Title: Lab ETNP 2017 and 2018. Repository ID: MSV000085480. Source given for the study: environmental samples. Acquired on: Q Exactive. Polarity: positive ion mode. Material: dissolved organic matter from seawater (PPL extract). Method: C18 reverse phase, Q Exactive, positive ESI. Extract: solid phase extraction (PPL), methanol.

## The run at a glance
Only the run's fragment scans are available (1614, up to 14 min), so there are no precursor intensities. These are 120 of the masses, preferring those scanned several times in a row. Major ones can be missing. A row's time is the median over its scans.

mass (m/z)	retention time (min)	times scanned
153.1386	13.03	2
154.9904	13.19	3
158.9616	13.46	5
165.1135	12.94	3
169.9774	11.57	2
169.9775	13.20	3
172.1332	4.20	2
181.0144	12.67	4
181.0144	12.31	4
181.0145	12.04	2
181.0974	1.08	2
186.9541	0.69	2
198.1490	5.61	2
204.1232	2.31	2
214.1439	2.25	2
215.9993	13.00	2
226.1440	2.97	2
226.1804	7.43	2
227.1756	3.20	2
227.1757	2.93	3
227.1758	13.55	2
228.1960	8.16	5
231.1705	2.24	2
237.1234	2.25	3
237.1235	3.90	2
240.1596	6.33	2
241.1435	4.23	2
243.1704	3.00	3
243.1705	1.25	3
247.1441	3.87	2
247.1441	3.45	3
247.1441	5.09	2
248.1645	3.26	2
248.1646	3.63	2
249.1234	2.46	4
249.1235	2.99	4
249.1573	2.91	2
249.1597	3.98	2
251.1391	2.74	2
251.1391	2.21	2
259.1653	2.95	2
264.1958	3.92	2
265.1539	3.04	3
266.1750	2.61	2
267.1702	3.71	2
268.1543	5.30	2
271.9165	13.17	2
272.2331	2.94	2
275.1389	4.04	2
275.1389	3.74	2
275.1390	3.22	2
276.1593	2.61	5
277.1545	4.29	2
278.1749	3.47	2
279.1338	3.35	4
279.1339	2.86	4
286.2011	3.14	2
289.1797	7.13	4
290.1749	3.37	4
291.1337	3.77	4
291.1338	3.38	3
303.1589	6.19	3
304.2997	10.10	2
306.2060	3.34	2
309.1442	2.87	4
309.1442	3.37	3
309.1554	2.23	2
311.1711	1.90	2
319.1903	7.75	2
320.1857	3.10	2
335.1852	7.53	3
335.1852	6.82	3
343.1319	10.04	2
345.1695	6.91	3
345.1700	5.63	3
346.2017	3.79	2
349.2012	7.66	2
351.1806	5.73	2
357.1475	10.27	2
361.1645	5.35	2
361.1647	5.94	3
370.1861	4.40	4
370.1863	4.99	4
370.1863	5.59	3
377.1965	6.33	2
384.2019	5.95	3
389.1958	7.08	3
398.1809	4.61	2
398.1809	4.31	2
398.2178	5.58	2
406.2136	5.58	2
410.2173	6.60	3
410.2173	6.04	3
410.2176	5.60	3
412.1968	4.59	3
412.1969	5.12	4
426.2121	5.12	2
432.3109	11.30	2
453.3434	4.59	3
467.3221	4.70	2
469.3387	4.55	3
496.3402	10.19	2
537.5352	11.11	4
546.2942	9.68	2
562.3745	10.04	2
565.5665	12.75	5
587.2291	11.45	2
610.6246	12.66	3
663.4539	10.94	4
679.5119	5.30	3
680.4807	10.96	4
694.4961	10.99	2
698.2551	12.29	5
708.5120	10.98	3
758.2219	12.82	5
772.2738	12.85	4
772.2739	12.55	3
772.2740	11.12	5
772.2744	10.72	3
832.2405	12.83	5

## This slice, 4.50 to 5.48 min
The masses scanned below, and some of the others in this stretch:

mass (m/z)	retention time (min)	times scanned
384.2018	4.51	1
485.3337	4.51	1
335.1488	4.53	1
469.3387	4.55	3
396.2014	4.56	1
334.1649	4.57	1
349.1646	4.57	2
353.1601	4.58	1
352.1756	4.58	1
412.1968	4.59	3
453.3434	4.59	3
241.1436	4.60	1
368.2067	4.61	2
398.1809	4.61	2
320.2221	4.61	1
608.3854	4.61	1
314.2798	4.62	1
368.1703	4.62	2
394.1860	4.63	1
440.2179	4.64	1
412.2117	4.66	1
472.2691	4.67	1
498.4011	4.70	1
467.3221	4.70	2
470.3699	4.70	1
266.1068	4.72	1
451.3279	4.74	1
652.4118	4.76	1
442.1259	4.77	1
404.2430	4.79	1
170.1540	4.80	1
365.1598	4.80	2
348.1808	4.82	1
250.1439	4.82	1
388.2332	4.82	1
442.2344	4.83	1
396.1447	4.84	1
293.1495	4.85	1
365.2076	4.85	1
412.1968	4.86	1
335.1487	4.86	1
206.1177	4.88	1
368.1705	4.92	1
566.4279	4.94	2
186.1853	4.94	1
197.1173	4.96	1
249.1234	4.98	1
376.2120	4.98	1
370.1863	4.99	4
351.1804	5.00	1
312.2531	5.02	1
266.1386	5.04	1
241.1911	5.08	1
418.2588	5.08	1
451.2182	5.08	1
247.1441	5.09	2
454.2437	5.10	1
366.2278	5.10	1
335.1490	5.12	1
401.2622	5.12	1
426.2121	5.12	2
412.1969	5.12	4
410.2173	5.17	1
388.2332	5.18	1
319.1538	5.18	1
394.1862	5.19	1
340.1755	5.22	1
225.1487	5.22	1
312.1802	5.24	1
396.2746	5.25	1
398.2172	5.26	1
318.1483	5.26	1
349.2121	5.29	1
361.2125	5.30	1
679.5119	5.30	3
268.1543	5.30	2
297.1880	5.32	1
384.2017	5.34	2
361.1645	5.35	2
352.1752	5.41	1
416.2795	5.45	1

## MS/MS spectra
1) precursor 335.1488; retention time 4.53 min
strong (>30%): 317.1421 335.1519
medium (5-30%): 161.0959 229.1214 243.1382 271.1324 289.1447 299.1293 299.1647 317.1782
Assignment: Mass differences fit CH2O2 + H2O to 271.1324. Formula: undetermined. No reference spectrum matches.

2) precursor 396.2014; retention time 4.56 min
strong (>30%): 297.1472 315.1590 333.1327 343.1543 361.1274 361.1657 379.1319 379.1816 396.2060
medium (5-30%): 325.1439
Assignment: Formula: undetermined. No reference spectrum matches.

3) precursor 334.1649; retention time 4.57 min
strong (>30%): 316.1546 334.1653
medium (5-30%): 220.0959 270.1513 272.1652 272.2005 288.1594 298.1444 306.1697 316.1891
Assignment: Likely formula C18H23NO5 ([M+H]+, ion C18H24NO5+). Estimated probability 0.72.
Annotated peaks: 220.0959 C12H14NO3+ | 272.1652 C17H22NO2+ | 288.1594 C17H22NO3+ | 298.1444 C18H20NO3+ | 306.1697 C17H24NO4+ | 316.1546 C18H22NO4+ | 334.1653 precursor

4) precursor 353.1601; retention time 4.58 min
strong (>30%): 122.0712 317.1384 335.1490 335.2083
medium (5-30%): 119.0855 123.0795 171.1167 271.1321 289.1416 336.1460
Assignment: Composition C18H25O7+; not identified further. This scan alone may not settle the call.

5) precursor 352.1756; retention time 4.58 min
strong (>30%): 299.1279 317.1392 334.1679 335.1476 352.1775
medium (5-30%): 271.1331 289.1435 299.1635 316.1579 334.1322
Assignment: Likely formula C18H22O6 ([M+NH4]+, ion C18H26NO6+). Estimated probability 0.86.
Annotated peaks: 271.1331 C17H19O3+ | 289.1435 C17H21O4+ | 299.1279 C18H19O4+ | 317.1392 C18H21O5+ | 335.1476 C18H23O6+ | 352.1775 precursor

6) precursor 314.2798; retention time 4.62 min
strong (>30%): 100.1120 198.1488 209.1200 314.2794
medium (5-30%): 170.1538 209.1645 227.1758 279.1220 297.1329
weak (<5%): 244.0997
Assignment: Likely formula C17H35N3O2 ([M+H]+, ion C17H36N3O2+). Estimated probability 0.85.
Possible structures for C17H35N3O2 [M+H]+ (probability): CCCCCNC(=O)CCCCC(=O)NCCCCCCN (in silico): 0.16 | not listed: 0.84
Annotated peaks: 100.1120 C6H14N+ | 170.1538 C10H20NO+ | 198.1488 C11H20NO2+ | 227.1758 C12H23N2O2+ | 314.2794 precursor

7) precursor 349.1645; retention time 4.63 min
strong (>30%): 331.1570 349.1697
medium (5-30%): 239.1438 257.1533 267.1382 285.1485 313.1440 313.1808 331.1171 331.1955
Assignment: Mass differences fit 2 H2O to 313.1440, CH2O2 + H2O to 285.1485. Formula: undetermined. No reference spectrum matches.

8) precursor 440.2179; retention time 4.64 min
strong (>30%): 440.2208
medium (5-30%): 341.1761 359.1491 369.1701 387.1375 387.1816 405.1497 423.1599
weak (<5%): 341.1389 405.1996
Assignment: Formula: undetermined. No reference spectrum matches.

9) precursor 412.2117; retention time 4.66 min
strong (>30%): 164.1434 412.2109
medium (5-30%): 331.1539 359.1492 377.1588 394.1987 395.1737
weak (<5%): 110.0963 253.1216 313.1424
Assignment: Ion formula probably C24H30NO5+. Estimated probability 0.56.
Annotated peaks: 110.0963 C7H12N+ | 164.1434 C11H18N+ | 253.1216 C17H17O2+ | 313.1424 C19H21O4+ | 331.1539 C19H23O5+ | 412.2109 precursor

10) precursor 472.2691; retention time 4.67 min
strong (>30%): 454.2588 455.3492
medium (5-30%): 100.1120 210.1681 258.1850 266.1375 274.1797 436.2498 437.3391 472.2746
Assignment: Mass differences fit H2O to 454.2588. Small ions: 100.1120 C6H14N+. Formula: undetermined. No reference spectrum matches.

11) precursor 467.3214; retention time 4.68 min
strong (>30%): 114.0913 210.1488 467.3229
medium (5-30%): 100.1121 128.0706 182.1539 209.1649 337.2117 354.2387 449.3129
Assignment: Likely formula C24H42N4O5 ([M+H]+, ion C24H43N4O5+). Estimated probability 0.82.
Annotated peaks: 100.1121 C6H14N+ | 114.0913 C6H12NO+ | 128.0706 C6H10NO2+ | 182.1539 C11H20NO+ | 209.1649 C12H21N2O+ | 210.1488 C12H20NO2+ | 337.2117 C18H29N2O4+ | 354.2387 C18H32N3O4+ | 449.3129 C24H41N4O4+ | 467.3229 precursor

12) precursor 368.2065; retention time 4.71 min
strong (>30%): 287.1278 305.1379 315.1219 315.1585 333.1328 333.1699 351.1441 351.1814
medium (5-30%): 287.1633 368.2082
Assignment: Likely formula C19H26O6 ([M+NH4]+, ion C19H30NO6+). Estimated probability 0.94.
Annotated peaks: 287.1278 C17H19O4+ | 287.1633 C18H23O3+ | 305.1379 C17H21O5+ | 315.1585 C19H23O4+ | 333.1699 C19H25O5+ | 351.1814 C19H27O6+ | 368.2082 precursor

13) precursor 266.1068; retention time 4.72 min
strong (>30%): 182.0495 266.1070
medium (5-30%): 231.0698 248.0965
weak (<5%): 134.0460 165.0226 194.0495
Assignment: Likely CSc1nc(NCC=C(C)CO)c2[nH]cnc2n1 (C11H15N5OS, [M+H]+). Estimated probability 0.80. Likely class: Imidazopyrimidines.
Possible structures for C11H15N5OS [M+H]+ (probability): CSc1nc(NCC=C(C)CO)c2[nH]cnc2n1: 0.80 | not listed: 0.20
Annotated peaks: 182.0495 C6H8N5S+ (*Nc1nc(SC)nc2nc[nH]c12) | 231.0698 C11H11N4S+ | 248.0965 C11H14N5S+ | 266.1070 precursor

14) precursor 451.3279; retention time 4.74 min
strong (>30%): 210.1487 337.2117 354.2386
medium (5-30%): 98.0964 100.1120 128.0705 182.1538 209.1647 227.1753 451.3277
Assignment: Likely formula C24H42N4O4 ([M+H]+, ion C24H43N4O4+). Estimated probability 0.85.
Possible structures for C24H42N4O4 [M+H]+ (probability): O=C1CCCCC(=O)NCCCCCCNC(=O)CCCCC(=O)NCCCCC=CN1 (in silico): 0.15 | not listed: 0.85
Annotated peaks: 98.0964 C6H12N+ | 100.1120 C6H14N+ | 128.0705 C6H10NO2+ | 182.1538 C11H20NO+ | 209.1647 C12H21N2O+ | 210.1487 C12H20NO2+ | 227.1753 C12H23N2O2+ | 337.2117 C18H29N2O4+ | 354.2386 C18H32N3O4+ | 451.3277 precursor

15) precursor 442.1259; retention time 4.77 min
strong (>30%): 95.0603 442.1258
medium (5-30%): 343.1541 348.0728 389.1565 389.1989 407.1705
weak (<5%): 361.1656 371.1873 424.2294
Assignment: Small ions: 95.0603 C5H7N2+. Formula: undetermined. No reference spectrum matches.

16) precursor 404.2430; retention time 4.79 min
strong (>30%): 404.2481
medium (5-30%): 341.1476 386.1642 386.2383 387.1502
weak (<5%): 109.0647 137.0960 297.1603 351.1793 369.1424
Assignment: Small ions: 137.0960 C9H13O+, 109.0647 C7H9O+. Formula: undetermined. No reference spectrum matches.

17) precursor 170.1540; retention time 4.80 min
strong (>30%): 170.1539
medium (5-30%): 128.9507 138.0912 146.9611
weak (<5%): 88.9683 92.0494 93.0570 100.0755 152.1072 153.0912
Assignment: Composition C10H20NO+; not identified further. Possibly formed in the source.

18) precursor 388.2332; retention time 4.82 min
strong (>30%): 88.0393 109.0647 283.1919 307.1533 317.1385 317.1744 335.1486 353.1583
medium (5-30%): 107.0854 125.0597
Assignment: Small ions: 125.0597 C7H9O2+, 109.0647 C7H9O+, 107.0854 C8H11+, 88.0393 C3H6NO2+. Formula: undetermined. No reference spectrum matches.

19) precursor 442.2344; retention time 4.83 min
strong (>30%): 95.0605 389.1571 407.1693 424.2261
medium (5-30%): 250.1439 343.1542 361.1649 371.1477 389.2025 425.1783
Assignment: Small ions: 95.0605 C5H7N2+. Formula: undetermined. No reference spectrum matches.

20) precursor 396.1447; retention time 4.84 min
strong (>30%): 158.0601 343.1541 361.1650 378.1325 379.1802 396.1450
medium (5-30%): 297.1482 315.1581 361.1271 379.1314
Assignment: Likely formula C22H21NO6 ([M+H]+, ion C22H22NO6+).

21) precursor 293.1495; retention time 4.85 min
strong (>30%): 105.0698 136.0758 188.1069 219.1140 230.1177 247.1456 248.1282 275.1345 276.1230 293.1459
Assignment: Mass differences fit NH3 to 276.1230, CH3NO to 248.1282. Small ions: 136.0758 C8H10NO+, 105.0698 C8H9+. Commonly read as 136.0758 (tyrosine immonium), though other structures fit. Formula: undetermined. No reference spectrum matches.

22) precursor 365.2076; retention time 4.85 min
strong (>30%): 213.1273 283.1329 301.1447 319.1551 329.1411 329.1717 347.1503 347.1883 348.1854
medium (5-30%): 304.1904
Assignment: Formula: undetermined. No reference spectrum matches.

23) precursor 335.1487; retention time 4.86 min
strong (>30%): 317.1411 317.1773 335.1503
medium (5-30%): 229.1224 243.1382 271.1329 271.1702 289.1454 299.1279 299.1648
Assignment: Likely formula C18H22O6 ([M+H]+, ion C18H23O6+). Estimated probability 0.73.
Annotated peaks: 229.1224 C15H17O2+ | 243.1382 C16H19O2+ | 271.1329 C17H19O3+ | 299.1279 C18H19O4+ | 335.1503 precursor

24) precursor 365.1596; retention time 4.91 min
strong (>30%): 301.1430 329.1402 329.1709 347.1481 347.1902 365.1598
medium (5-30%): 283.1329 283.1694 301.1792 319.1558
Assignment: Likely formula C19H24O7 ([M+H]+, ion C19H25O7+). Estimated probability 0.85.
Annotated peaks: 283.1329 C18H19O3+ | 301.1430 C18H21O4+ | 347.1481 C19H23O6+ | 365.1598 precursor

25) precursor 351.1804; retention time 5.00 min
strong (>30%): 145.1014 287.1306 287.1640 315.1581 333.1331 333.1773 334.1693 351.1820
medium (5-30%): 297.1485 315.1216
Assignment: Likely formula C19H26O6 ([M+H]+, ion C19H27O6+). Estimated probability 0.84.
Annotated peaks: 145.1014 C11H13+ | 287.1640 C18H23O3+ | 297.1485 C19H21O3+ | 315.1581 C19H23O4+ | 351.1820 precursor

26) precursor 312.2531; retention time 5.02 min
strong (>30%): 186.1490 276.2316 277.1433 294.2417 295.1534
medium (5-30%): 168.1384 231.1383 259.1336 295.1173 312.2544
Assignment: Likely formula C18H33NO3 ([M+H]+, ion C18H34NO3+). Estimated probability 0.75.
Annotated peaks: 168.1384 C10H18NO+ | 186.1490 C10H20NO2+ | 276.2316 C18H30NO+ | 294.2417 C18H32NO2+ | 312.2544 precursor

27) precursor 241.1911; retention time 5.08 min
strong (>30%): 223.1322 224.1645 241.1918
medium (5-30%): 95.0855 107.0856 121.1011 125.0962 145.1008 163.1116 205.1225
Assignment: Composition C13H25N2O2+; not identified further. Estimated probability 0.93.
Annotated peaks: 95.0855 C7H11+ | 107.0856 C8H11+ | 121.1011 C9H13+ | 125.0962 C8H13O+ | 145.1008 C11H13+ | 163.1116 C11H15O+ | 224.1645 C13H22NO2+ | 241.1918 precursor

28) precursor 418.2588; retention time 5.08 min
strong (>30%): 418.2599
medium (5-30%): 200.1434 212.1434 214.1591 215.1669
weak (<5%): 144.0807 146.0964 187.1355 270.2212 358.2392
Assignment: Ion formula probably C24H36NO5+. Estimated probability 0.89.
Annotated peaks: 144.0807 C10H10N+ | 146.0964 C10H12N+ | 200.1434 C14H18N+ | 212.1434 C15H18N+ | 214.1591 C15H20N+ | 215.1669 C15H21N+• | 270.2212 C19H28N+ | 418.2599 precursor

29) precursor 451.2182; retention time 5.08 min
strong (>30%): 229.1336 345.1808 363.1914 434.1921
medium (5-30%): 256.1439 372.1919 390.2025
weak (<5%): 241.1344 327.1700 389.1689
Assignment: Ion formula probably C21H31N4O7+. Estimated probability 0.55.
Annotated peaks: 229.1336 C14H17N2O+ | 256.1439 C15H18N3O+ | 345.1808 C19H25N2O4+ | 363.1914 C19H27N2O5+ | 372.1919 C20H26N3O4+ | 390.2025 C20H28N3O5+ | 434.1921 C21H28N3O7+

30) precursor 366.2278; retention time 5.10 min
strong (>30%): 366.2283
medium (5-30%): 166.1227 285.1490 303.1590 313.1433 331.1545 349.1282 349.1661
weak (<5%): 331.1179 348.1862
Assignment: Likely calcium adduct ion: CaC14H36N3O5+. Estimated probability 0.65.

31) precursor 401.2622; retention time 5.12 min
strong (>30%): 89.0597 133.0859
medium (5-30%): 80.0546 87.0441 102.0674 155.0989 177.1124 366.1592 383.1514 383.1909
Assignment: Small ions: 133.0859 C6H13O3+, 89.0597 C4H9O2+, 87.0441 C4H7O2+. Commonly read as 133.0859 (polyethylene glycol unit), 89.0597 (polyethylene glycol unit), though other structures fit. Formula: undetermined. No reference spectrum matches.

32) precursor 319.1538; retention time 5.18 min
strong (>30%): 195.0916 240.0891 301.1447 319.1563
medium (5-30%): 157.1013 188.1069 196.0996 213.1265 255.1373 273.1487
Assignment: Mass differences fit CH2O2 to 273.1487, CH2O2 + H2O to 255.1373, C6H10O5 to 157.1013. Small ions: 157.1013 C12H13+. Formula: undetermined. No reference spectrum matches.

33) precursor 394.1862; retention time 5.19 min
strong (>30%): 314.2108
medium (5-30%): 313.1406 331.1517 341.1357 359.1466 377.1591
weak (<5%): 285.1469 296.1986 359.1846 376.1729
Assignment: Ion formula probably C20H28NO7+.

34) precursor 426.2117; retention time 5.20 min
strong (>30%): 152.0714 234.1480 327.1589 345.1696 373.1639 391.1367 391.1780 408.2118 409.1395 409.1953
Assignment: Formula: undetermined. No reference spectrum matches.

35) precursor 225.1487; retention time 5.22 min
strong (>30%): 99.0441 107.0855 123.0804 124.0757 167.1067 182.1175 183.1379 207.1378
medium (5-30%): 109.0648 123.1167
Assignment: Likely formula C13H20O3 ([M+H]+, ion C13H21O3+). Estimated probability 0.81.
Annotated peaks: 99.0441 C5H7O2+ | 107.0855 C8H11+ | 109.0648 C7H9O+ | 123.0804 C8H11O+ | 123.1167 C9H15+ | 167.1067 C10H15O2+ | 183.1379 C11H19O2+ | 207.1378 C13H19O2+

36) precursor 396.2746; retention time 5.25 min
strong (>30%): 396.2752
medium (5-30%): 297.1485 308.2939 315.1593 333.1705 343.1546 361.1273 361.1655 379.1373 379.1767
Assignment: Formula: undetermined. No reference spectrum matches.

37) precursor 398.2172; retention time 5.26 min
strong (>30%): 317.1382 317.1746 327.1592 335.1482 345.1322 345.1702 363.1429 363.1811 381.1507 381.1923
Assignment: Likely formula C20H28O7 ([M+NH4]+, ion C20H32NO7+). Estimated probability 0.95.
Annotated peaks: 317.1382 C18H21O5+ | 317.1746 C19H25O4+ | 327.1592 C20H23O4+ | 335.1482 C18H23O6+ | 345.1702 C20H25O5+ | 363.1811 C20H27O6+ | 381.1923 C20H29O7+

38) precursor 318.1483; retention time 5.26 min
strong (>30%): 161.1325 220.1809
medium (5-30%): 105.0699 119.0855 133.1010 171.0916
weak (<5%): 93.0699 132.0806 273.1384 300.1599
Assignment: Small ions: 171.0916 C11H11N2+, 161.1325 C12H17+, 133.1010 C10H13+, 119.0855 C9H11+, 105.0699 C8H9+. Candidate ion formulas, none certain: C13H24N3O4S+ 0.33. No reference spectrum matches.

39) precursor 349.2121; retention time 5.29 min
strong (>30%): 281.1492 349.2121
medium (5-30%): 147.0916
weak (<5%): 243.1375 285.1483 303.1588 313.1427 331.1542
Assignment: Ion formula probably C19H29N2O4+. Estimated probability 0.58.
Annotated peaks: 147.0916 C9H11N2+ | 281.1492 C14H21N2O4+ | 349.2121 precursor

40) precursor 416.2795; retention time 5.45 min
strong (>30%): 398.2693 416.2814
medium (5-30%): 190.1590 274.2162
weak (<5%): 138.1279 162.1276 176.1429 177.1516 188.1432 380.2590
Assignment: Likely formula C25H37NO4 ([M+H]+, ion C25H38NO4+). Estimated probability 0.80.
Possible structures for C25H37NO4 [M+H]+ (probability): Phomacin C, CC1=CC2C=C(C)C(C)C3C(CC(C)C)NC(=O)C23C(=O)C=CC(O)CC(CO)C1: 0.09 | Cytochrysin B, CC1=CC2C=C(C)C(C)C3C(CC(C)C)NC(=O)C23OC(=O)C=CC(O)CC(C)C1: 0.04 | not listed: 0.87
Annotated peaks: 138.1279 C9H16N+ | 162.1276 C11H16N+ | 176.1429 C12H18N+ | 177.1516 C12H19N+• | 188.1432 C13H18N+ | 190.1590 C13H20N+ | 274.2162 C18H28NO+ | 380.2590 C25H34NO2+ | 398.2693 C25H36NO3+ | 416.2814 precursor

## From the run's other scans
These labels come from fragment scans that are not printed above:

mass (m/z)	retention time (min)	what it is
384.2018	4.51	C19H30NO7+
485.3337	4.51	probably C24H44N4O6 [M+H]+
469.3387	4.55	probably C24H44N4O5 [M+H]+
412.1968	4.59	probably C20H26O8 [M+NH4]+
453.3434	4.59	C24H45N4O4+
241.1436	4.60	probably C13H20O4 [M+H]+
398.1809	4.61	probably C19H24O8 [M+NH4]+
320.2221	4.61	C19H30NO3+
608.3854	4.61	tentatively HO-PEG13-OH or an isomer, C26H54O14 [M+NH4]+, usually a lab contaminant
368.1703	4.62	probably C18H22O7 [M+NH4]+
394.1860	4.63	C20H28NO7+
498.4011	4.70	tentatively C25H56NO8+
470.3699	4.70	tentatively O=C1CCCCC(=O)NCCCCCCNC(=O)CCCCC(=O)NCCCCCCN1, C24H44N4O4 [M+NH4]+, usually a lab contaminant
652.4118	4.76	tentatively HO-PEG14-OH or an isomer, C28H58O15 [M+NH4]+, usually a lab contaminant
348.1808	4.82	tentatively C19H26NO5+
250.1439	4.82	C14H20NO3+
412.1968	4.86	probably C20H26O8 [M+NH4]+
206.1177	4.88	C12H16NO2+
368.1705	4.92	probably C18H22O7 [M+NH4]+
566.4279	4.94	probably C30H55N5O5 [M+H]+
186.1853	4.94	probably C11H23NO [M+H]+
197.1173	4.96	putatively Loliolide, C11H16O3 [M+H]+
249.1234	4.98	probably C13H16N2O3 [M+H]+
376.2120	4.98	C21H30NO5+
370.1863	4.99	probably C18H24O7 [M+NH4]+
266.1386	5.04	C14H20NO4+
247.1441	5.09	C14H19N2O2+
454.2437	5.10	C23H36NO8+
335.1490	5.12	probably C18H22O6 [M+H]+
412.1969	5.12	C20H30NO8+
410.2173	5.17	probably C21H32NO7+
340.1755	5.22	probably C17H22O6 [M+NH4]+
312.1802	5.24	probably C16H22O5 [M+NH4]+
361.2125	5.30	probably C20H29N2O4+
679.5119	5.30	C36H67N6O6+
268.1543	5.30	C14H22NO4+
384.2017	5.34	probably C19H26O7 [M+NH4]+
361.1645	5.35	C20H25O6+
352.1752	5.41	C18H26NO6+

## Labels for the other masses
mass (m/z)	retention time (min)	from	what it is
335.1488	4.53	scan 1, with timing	probably [M+H]+ of the molecule that gives 352.1756 (C18H22O6)
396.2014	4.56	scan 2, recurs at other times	unknown (perhaps background, or a peak's tail)
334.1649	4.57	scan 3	probably C18H23NO5 [M+H]+
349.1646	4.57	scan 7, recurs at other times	unknown (perhaps background, or a peak's tail)
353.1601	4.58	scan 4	probably C18H25O7+
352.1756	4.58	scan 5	probably C18H22O6 [M+NH4]+
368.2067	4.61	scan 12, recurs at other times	probably C19H26O6 [M+NH4]+ (perhaps background, or a peak's tail)
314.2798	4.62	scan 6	probably C17H35N3O2 [M+H]+
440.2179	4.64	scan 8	unknown
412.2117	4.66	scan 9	tentatively C24H30NO5+
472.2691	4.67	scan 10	unknown
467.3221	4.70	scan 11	probably C24H42N4O5 [M+H]+
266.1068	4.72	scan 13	likely CSc1nc(NCC=C(C)CO)c2[nH]cnc2n1, C11H15N5OS [M+H]+
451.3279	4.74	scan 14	probably C24H42N4O4 [M+H]+
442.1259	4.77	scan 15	unknown
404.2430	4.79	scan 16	unknown
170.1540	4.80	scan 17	probably C10H20NO+
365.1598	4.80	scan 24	probably C19H24O7 [M+H]+
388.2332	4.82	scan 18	unknown
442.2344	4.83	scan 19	unknown
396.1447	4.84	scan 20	probably C22H21NO6 [M+H]+
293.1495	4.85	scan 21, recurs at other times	unknown (perhaps background, or a peak's tail)
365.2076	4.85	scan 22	unknown
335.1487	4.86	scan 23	probably C18H22O6 [M+H]+
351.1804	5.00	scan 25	probably C19H26O6 [M+H]+
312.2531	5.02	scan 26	probably C18H33NO3 [M+H]+
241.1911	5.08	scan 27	C13H25N2O2+
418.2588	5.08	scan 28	tentatively C24H36NO5+
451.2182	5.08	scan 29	tentatively C21H31N4O7+
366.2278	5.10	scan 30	probably a calcium adduct ion
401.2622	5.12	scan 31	unknown
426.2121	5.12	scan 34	unknown
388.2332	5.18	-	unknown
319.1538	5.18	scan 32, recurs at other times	unknown (perhaps background, or a peak's tail)
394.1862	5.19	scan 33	tentatively C20H28NO7+
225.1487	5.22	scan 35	probably C13H20O3 [M+H]+
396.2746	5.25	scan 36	unknown
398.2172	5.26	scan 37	probably C20H28O7 [M+NH4]+
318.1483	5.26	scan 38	unknown
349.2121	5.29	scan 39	tentatively C19H29N2O4+
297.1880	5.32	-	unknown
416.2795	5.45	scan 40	probably C25H37NO4 [M+H]+

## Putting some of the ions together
- At 4.58 min, 2 masses probably come from one molecule, C18H22O6: 352.1756 [M+NH4]+ and 335.1488 [M+H]+.